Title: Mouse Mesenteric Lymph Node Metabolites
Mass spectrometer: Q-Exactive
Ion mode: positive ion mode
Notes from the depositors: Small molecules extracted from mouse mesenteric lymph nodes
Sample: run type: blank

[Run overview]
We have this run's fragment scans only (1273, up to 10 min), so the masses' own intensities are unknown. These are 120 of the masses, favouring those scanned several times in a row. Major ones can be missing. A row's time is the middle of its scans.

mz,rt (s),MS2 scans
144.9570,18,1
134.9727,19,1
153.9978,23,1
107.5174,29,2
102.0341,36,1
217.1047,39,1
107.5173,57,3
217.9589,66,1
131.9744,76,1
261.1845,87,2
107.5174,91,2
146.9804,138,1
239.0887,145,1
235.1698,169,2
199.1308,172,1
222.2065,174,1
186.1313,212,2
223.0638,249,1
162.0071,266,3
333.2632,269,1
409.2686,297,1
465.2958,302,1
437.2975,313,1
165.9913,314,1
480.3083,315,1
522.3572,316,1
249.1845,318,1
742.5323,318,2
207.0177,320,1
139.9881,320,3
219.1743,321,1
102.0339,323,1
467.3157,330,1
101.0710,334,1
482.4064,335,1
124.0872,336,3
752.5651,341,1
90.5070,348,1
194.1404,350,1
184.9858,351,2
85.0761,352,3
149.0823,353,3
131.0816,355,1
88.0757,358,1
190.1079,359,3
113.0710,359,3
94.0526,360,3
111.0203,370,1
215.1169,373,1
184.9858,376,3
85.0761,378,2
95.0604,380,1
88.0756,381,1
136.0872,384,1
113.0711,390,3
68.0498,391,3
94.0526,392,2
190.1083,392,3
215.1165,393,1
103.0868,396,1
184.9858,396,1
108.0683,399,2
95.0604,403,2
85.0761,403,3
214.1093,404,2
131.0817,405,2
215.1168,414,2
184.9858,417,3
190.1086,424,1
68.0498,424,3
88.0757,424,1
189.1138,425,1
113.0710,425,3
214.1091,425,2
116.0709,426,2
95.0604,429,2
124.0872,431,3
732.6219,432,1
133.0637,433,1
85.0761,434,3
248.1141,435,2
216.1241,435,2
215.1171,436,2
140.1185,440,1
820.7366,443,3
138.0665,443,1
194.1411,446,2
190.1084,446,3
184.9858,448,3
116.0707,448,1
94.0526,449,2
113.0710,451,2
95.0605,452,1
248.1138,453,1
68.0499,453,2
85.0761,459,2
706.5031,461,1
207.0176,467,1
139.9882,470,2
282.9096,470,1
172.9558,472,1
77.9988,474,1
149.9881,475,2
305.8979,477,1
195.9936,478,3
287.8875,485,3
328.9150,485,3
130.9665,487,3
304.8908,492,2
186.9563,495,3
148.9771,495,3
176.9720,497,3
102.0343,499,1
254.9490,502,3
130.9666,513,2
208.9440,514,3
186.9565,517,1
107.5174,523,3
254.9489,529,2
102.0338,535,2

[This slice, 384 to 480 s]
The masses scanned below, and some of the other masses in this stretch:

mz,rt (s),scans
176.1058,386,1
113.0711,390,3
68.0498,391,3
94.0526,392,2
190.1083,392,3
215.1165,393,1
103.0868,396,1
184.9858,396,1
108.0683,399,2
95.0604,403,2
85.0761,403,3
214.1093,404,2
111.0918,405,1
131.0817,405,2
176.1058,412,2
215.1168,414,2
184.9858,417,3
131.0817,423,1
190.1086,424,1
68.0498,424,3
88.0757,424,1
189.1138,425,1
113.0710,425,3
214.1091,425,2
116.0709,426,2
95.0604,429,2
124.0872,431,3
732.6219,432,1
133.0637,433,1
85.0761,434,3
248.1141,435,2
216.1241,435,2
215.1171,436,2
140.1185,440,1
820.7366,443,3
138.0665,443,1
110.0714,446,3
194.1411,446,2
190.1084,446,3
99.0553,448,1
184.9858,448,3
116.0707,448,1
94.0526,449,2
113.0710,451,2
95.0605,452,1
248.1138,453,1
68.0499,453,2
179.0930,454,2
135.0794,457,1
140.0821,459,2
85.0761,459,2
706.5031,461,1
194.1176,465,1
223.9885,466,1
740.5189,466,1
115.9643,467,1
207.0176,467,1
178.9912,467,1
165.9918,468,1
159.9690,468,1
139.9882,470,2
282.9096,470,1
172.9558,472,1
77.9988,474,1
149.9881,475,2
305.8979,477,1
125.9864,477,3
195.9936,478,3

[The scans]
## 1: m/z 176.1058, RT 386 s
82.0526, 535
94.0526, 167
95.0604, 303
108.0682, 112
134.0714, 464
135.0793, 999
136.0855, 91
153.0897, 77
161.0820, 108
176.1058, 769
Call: Ion formula C9H15NNaO+; adduct and structure open. This ion alone may not settle the call. Confidence 0.96.

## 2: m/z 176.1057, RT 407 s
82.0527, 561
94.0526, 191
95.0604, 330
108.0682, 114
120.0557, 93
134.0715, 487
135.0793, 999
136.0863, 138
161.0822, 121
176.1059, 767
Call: Ion formula C9H15NNaO+; adduct and structure open. This ion alone may not settle the call. Confidence 0.96.

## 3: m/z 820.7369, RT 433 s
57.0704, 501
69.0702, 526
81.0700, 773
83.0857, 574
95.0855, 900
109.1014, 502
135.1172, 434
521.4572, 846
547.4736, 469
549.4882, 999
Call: Ion formula C51H98NO6+; adduct and structure open. Confidence 1.00. Class: Glycerolipids.
Fragment ions:
  57.0704 C4H9+
  69.0702 C5H9+
  81.0700 C6H9+
  83.0857 C6H11+
  95.0855 C7H11+
  109.1014 C8H13+
  135.1172 C10H15+
  521.4572 C33H61O4+
  547.4736 C35H63O4+
  549.4882 C35H65O4+

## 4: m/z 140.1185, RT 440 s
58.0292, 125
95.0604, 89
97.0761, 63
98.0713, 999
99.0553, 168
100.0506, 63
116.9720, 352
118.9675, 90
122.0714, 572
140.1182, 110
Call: Likely formula C7H13N3 ([M+H]+, ion C7H14N3+).

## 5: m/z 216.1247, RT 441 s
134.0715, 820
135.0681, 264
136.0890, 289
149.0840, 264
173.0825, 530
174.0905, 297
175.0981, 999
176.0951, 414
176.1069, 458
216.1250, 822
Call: Ion formula C11H14N5+; adduct and structure open. A better scan would help confirm this. Confidence 0.95.
Fragment ions:
  134.0715 C7H8N3+ (loss of C4H6N2)
  135.0681 C6H7N4+ (loss of C5H7N)
  136.0890 C7H10N3+ (loss of C4H4N2)
  149.0840 C7H9N4+ (loss of C4H5N)
  173.0825 C9H9N4+ (loss of C2H5N)
  175.0981 C9H11N4+ (loss of C2H3N)
  176.0951 C8H10N5+ (loss of C3H4)
  216.1250 precursor

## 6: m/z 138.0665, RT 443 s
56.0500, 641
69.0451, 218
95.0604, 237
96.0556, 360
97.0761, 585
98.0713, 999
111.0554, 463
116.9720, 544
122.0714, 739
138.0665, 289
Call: Ion formula probably C6H8N3O+. Confidence 0.74.
Fragment ions:
  56.0500 C3H6N+ (loss of C3H2N2O)
  69.0451 C3H5N2+ (loss of C3H3NO)
  95.0604 C5H7N2+ (loss of HNCO)
  96.0556 C4H6N3+ (loss of C2H2O)
  111.0554 C5H7N2O+ (loss of HCN)
  138.0665 precursor

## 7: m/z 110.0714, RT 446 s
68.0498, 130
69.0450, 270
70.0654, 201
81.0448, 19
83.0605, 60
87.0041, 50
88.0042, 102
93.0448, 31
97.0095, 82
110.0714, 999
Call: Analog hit: Betazole | NCCc1cc[nH]n1 | [M+H]+ | delta -2.0157 | -H2. 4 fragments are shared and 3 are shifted. Likely C5H7N3, observed as [M+H]+. The formula is firmer than the structure.
Fragment ions:
  68.0498 C4H6N+ (loss of CH2N2)
  69.0450 C3H5N2+ (loss of C2H3N)
  70.0654 C4H8N+ (loss of CN2)
  83.0605 C4H7N2+ (loss of HCN)
  93.0448 C5H5N2+ (loss of NH3)
  110.0714 precursor

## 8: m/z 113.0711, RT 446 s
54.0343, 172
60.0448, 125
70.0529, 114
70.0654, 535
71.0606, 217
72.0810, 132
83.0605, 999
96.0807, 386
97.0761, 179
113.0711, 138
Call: Likely formula C5H8N2O ([M+H]+, ion C5H9N2O+). Confidence 0.78.
Fragment ions:
  54.0343 C3H4N+ (loss of C2H5NO)
  60.0448 C2H6NO+ (loss of C3H3N)
  70.0654 C4H8N+ (loss of HNCO)
  71.0606 C3H7N2+ (loss of C2H2O)
  83.0605 C4H7N2+ (loss of CH2O)
  113.0711 precursor

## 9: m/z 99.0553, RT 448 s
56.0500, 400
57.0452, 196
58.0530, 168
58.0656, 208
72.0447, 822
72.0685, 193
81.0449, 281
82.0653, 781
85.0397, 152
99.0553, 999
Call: Likely formula C4H6N2O ([M+H]+, ion C4H7N2O+). Confidence 0.90.
Fragment ions:
  56.0500 C3H6N+ (loss of HNCO)
  57.0452 C2H5N2+ (loss of C2H2O)
  72.0447 C3H6NO+ (loss of HCN)
  81.0449 C4H5N2+ (loss of H2O)
  85.0397 C3H5N2O+ (loss of CH2)
  99.0553 precursor

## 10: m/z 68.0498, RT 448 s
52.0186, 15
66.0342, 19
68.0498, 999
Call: Likely formula C4H5N ([M+H]+, ion C4H6N+).

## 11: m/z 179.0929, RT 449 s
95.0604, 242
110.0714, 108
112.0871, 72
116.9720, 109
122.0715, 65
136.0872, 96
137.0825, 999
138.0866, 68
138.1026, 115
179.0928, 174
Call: Likely formula C8H10N4O ([M+H]+, ion C8H11N4O+). Confidence 0.85.
Fragment ions:
  95.0604 C5H7N2+ (loss of C3H4N2O)
  110.0714 C5H8N3+ (loss of C3H3NO)
  112.0871 C5H10N3+ (loss of C3HNO)
  122.0715 C6H8N3+ (loss of C2H3NO)
  136.0872 C7H10N3+ (loss of HNCO)
  137.0825 C6H9N4+ (loss of C2H2O)
  179.0928 precursor

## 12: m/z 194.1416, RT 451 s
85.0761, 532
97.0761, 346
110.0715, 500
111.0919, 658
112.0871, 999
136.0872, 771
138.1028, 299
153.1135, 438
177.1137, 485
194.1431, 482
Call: Ion formula C9H16N5+; adduct and structure open. Confidence 0.99.
Fragment ions:
  85.0761 C4H9N2+
  97.0761 C5H9N2+ (loss of C4H7N3)
  110.0715 C5H8N3+ (loss of C4H8N2)
  111.0919 C6H11N2+ (loss of C3H5N3)
  112.0871 C5H10N3+ (loss of C4H6N2)
  136.0872 C7H10N3+ (loss of C2H6N2)
  138.1028 C7H12N3+ (loss of C2H4N2)
  153.1135 C7H13N4+ (loss of C2H3N)

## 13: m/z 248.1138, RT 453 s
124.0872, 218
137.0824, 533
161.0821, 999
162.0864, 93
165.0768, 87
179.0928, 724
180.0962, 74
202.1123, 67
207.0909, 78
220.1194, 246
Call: Ion formula probably C11H14N5O2+. Confidence 0.61.
Fragment ions:
  124.0872 C6H10N3+
  137.0824 C6H9N4+
  161.0821 C8H9N4+ (loss of C3H5NO2)
  165.0768 C7H9N4O+ (loss of C4H5NO)
  179.0928 C8H11N4O+ (loss of C3H3NO)
  220.1194 C10H14N5O+ (loss of CO)

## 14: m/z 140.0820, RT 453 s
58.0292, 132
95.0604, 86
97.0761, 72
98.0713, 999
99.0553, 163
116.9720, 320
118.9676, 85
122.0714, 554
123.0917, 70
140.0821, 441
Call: Likely formula C6H9N3O ([M+H]+, ion C6H10N3O+). Confidence 0.85.
Fragment ions:
  58.0292 C2H4NO+ (loss of C4H6N2)
  95.0604 C5H7N2+ (loss of CH3NO)
  97.0761 C5H9N2+ (loss of HNCO)
  98.0713 C4H8N3+ (loss of C2H2O)
  99.0553 C4H7N2O+ (loss of C2H3N)
  122.0714 C6H8N3+ (loss of H2O)
  140.0821 precursor

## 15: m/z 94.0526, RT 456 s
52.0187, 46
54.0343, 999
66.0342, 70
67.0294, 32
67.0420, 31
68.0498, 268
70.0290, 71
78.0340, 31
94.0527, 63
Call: By mass alone: 54.0343 C3H4N+.

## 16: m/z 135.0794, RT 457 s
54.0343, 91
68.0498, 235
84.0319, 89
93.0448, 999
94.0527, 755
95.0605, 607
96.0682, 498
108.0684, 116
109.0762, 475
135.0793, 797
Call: Neutral losses: HCN to 108.0684.

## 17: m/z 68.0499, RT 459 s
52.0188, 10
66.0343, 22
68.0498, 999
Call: Likely formula C4H5N ([M+H]+, ion C4H6N+).

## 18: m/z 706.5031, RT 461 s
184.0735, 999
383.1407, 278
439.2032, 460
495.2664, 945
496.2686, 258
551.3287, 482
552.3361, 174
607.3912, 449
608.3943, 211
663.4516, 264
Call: Not annotated.

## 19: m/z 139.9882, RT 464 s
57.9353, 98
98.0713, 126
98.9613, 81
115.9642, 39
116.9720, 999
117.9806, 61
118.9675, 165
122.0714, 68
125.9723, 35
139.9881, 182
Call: Likely inorganic or metal-containing ion. Confidence 0.80.

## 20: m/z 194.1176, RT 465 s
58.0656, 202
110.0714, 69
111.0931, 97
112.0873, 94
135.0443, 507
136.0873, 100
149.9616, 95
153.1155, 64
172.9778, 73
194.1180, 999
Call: Likely formula C11H15NO2 ([M+H]+, ion C11H16NO2+). Confidence 0.76.
Fragment ions:
  58.0656 C3H8N+
  135.0443 C8H7O2+ (loss of C3H9N)
  194.1180 precursor

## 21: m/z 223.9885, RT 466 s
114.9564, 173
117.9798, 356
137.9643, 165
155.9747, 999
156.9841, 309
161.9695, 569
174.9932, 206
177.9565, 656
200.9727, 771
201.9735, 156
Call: Likely inorganic or metal-containing ion. Confidence 0.80.

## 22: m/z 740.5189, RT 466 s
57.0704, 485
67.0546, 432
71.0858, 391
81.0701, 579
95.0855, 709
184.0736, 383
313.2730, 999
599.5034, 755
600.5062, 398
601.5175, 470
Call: Ion formula C41H75NO8P+; adduct and structure open. Confidence 0.96. Class: Glycerophospholipids.
Fragment ions:
  57.0704 C4H9+
  67.0546 C5H7+
  71.0858 C5H11+
  81.0701 C6H9+
  95.0855 C7H11+
  184.0736 C5H15NO4P+
  313.2730 C19H37O3+
  599.5034 C39H67O4+

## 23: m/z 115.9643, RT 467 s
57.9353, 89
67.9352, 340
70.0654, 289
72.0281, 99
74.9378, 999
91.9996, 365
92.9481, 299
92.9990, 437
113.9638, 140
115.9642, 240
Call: Likely nickel adduct ion: NiC2H4NO+. A better scan would help confirm this. Confidence 0.76.

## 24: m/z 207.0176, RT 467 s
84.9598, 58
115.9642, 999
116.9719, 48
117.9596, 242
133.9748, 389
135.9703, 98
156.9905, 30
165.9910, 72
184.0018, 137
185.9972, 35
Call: Likely inorganic or metal-containing ion. Confidence 0.80.

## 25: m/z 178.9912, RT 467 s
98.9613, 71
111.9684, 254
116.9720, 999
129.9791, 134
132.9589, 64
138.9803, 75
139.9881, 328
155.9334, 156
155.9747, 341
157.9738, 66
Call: Likely inorganic or metal-containing ion. Confidence 0.80.

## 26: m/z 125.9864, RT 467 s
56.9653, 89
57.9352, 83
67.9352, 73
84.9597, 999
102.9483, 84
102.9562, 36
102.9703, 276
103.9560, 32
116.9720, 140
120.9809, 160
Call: Likely inorganic or metal-containing ion. Confidence 0.80.

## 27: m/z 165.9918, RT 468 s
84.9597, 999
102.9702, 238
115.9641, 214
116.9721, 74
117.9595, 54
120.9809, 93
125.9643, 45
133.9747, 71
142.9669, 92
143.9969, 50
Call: Likely inorganic or metal-containing ion. Confidence 0.80.

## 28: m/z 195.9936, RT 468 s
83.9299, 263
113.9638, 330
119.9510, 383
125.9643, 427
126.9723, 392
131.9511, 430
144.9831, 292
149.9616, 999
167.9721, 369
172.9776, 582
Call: Likely inorganic or metal-containing ion. Confidence 0.80.

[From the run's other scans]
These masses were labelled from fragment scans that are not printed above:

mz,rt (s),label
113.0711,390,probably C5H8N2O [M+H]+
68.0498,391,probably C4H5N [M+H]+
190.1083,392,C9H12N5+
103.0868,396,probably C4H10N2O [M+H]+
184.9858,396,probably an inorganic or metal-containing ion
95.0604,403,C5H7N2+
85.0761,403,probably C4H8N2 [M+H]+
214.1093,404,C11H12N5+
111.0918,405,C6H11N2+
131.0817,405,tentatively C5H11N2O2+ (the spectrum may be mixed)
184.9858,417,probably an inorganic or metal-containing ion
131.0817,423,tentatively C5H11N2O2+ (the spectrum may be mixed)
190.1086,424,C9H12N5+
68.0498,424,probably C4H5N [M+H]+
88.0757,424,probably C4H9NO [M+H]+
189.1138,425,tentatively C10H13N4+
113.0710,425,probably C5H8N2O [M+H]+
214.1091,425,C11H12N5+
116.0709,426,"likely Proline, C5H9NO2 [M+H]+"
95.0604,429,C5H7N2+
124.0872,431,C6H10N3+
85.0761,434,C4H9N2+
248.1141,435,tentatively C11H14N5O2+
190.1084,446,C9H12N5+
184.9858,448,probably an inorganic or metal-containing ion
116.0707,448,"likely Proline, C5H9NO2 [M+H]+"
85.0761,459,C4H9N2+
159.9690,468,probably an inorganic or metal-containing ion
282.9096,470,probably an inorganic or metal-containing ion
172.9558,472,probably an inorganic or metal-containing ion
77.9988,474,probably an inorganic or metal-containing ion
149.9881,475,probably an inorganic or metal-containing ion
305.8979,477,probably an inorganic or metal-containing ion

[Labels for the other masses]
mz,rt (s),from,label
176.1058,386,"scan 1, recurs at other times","probably C9H15NNaO+ (perhaps background, or a peak's tail)"
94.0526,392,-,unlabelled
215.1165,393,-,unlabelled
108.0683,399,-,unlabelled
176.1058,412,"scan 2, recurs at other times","probably C9H15NNaO+ (perhaps background, or a peak's tail)"
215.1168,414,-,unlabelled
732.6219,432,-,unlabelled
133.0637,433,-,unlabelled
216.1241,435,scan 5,probably C11H14N5+
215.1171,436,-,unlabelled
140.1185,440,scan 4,probably C7H13N3 [M+H]+
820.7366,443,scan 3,C51H98NO6+
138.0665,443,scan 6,tentatively C6H8N3O+
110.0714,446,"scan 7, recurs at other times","probably C5H7N3 [M+H]+ (perhaps background, or a peak's tail)"
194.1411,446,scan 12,C9H16N5+
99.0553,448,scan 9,probably C4H6N2O [M+H]+
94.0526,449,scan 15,unlabelled
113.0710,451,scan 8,probably C5H8N2O [M+H]+
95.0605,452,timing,probably [M+H-H2O]+ of the molecule that gives 113.0710 (C5H8N2O)
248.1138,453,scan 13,tentatively C11H14N5O2+
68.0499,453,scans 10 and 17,probably C4H5N [M+H]+
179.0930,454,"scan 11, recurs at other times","probably C8H10N4O [M+H]+ (perhaps background, or a peak's tail)"
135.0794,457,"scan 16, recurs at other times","unlabelled (perhaps background, or a peak's tail)"
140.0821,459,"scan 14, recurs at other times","probably C6H9N3O [M+H]+ (perhaps background, or a peak's tail)"
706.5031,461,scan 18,unlabelled
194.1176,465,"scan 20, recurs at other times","probably C11H15NO2 [M+H]+ (perhaps background, or a peak's tail)"
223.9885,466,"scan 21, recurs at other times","probably an inorganic or metal-containing ion (perhaps background, or a peak's tail)"
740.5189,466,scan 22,C41H75NO8P+
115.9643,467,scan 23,probably a nickel adduct ion
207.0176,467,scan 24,probably an inorganic or metal-containing ion
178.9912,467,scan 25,probably an inorganic or metal-containing ion
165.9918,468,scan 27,probably an inorganic or metal-containing ion
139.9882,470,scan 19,probably an inorganic or metal-containing ion
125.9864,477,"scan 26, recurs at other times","probably an inorganic or metal-containing ion (perhaps background, or a peak's tail)"
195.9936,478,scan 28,probably an inorganic or metal-containing ion

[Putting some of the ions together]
- At 451 s, 2 masses probably come from one molecule, C5H8N2O: 113.0710 [M+H]+ and 95.0605 [M+H-H2O]+.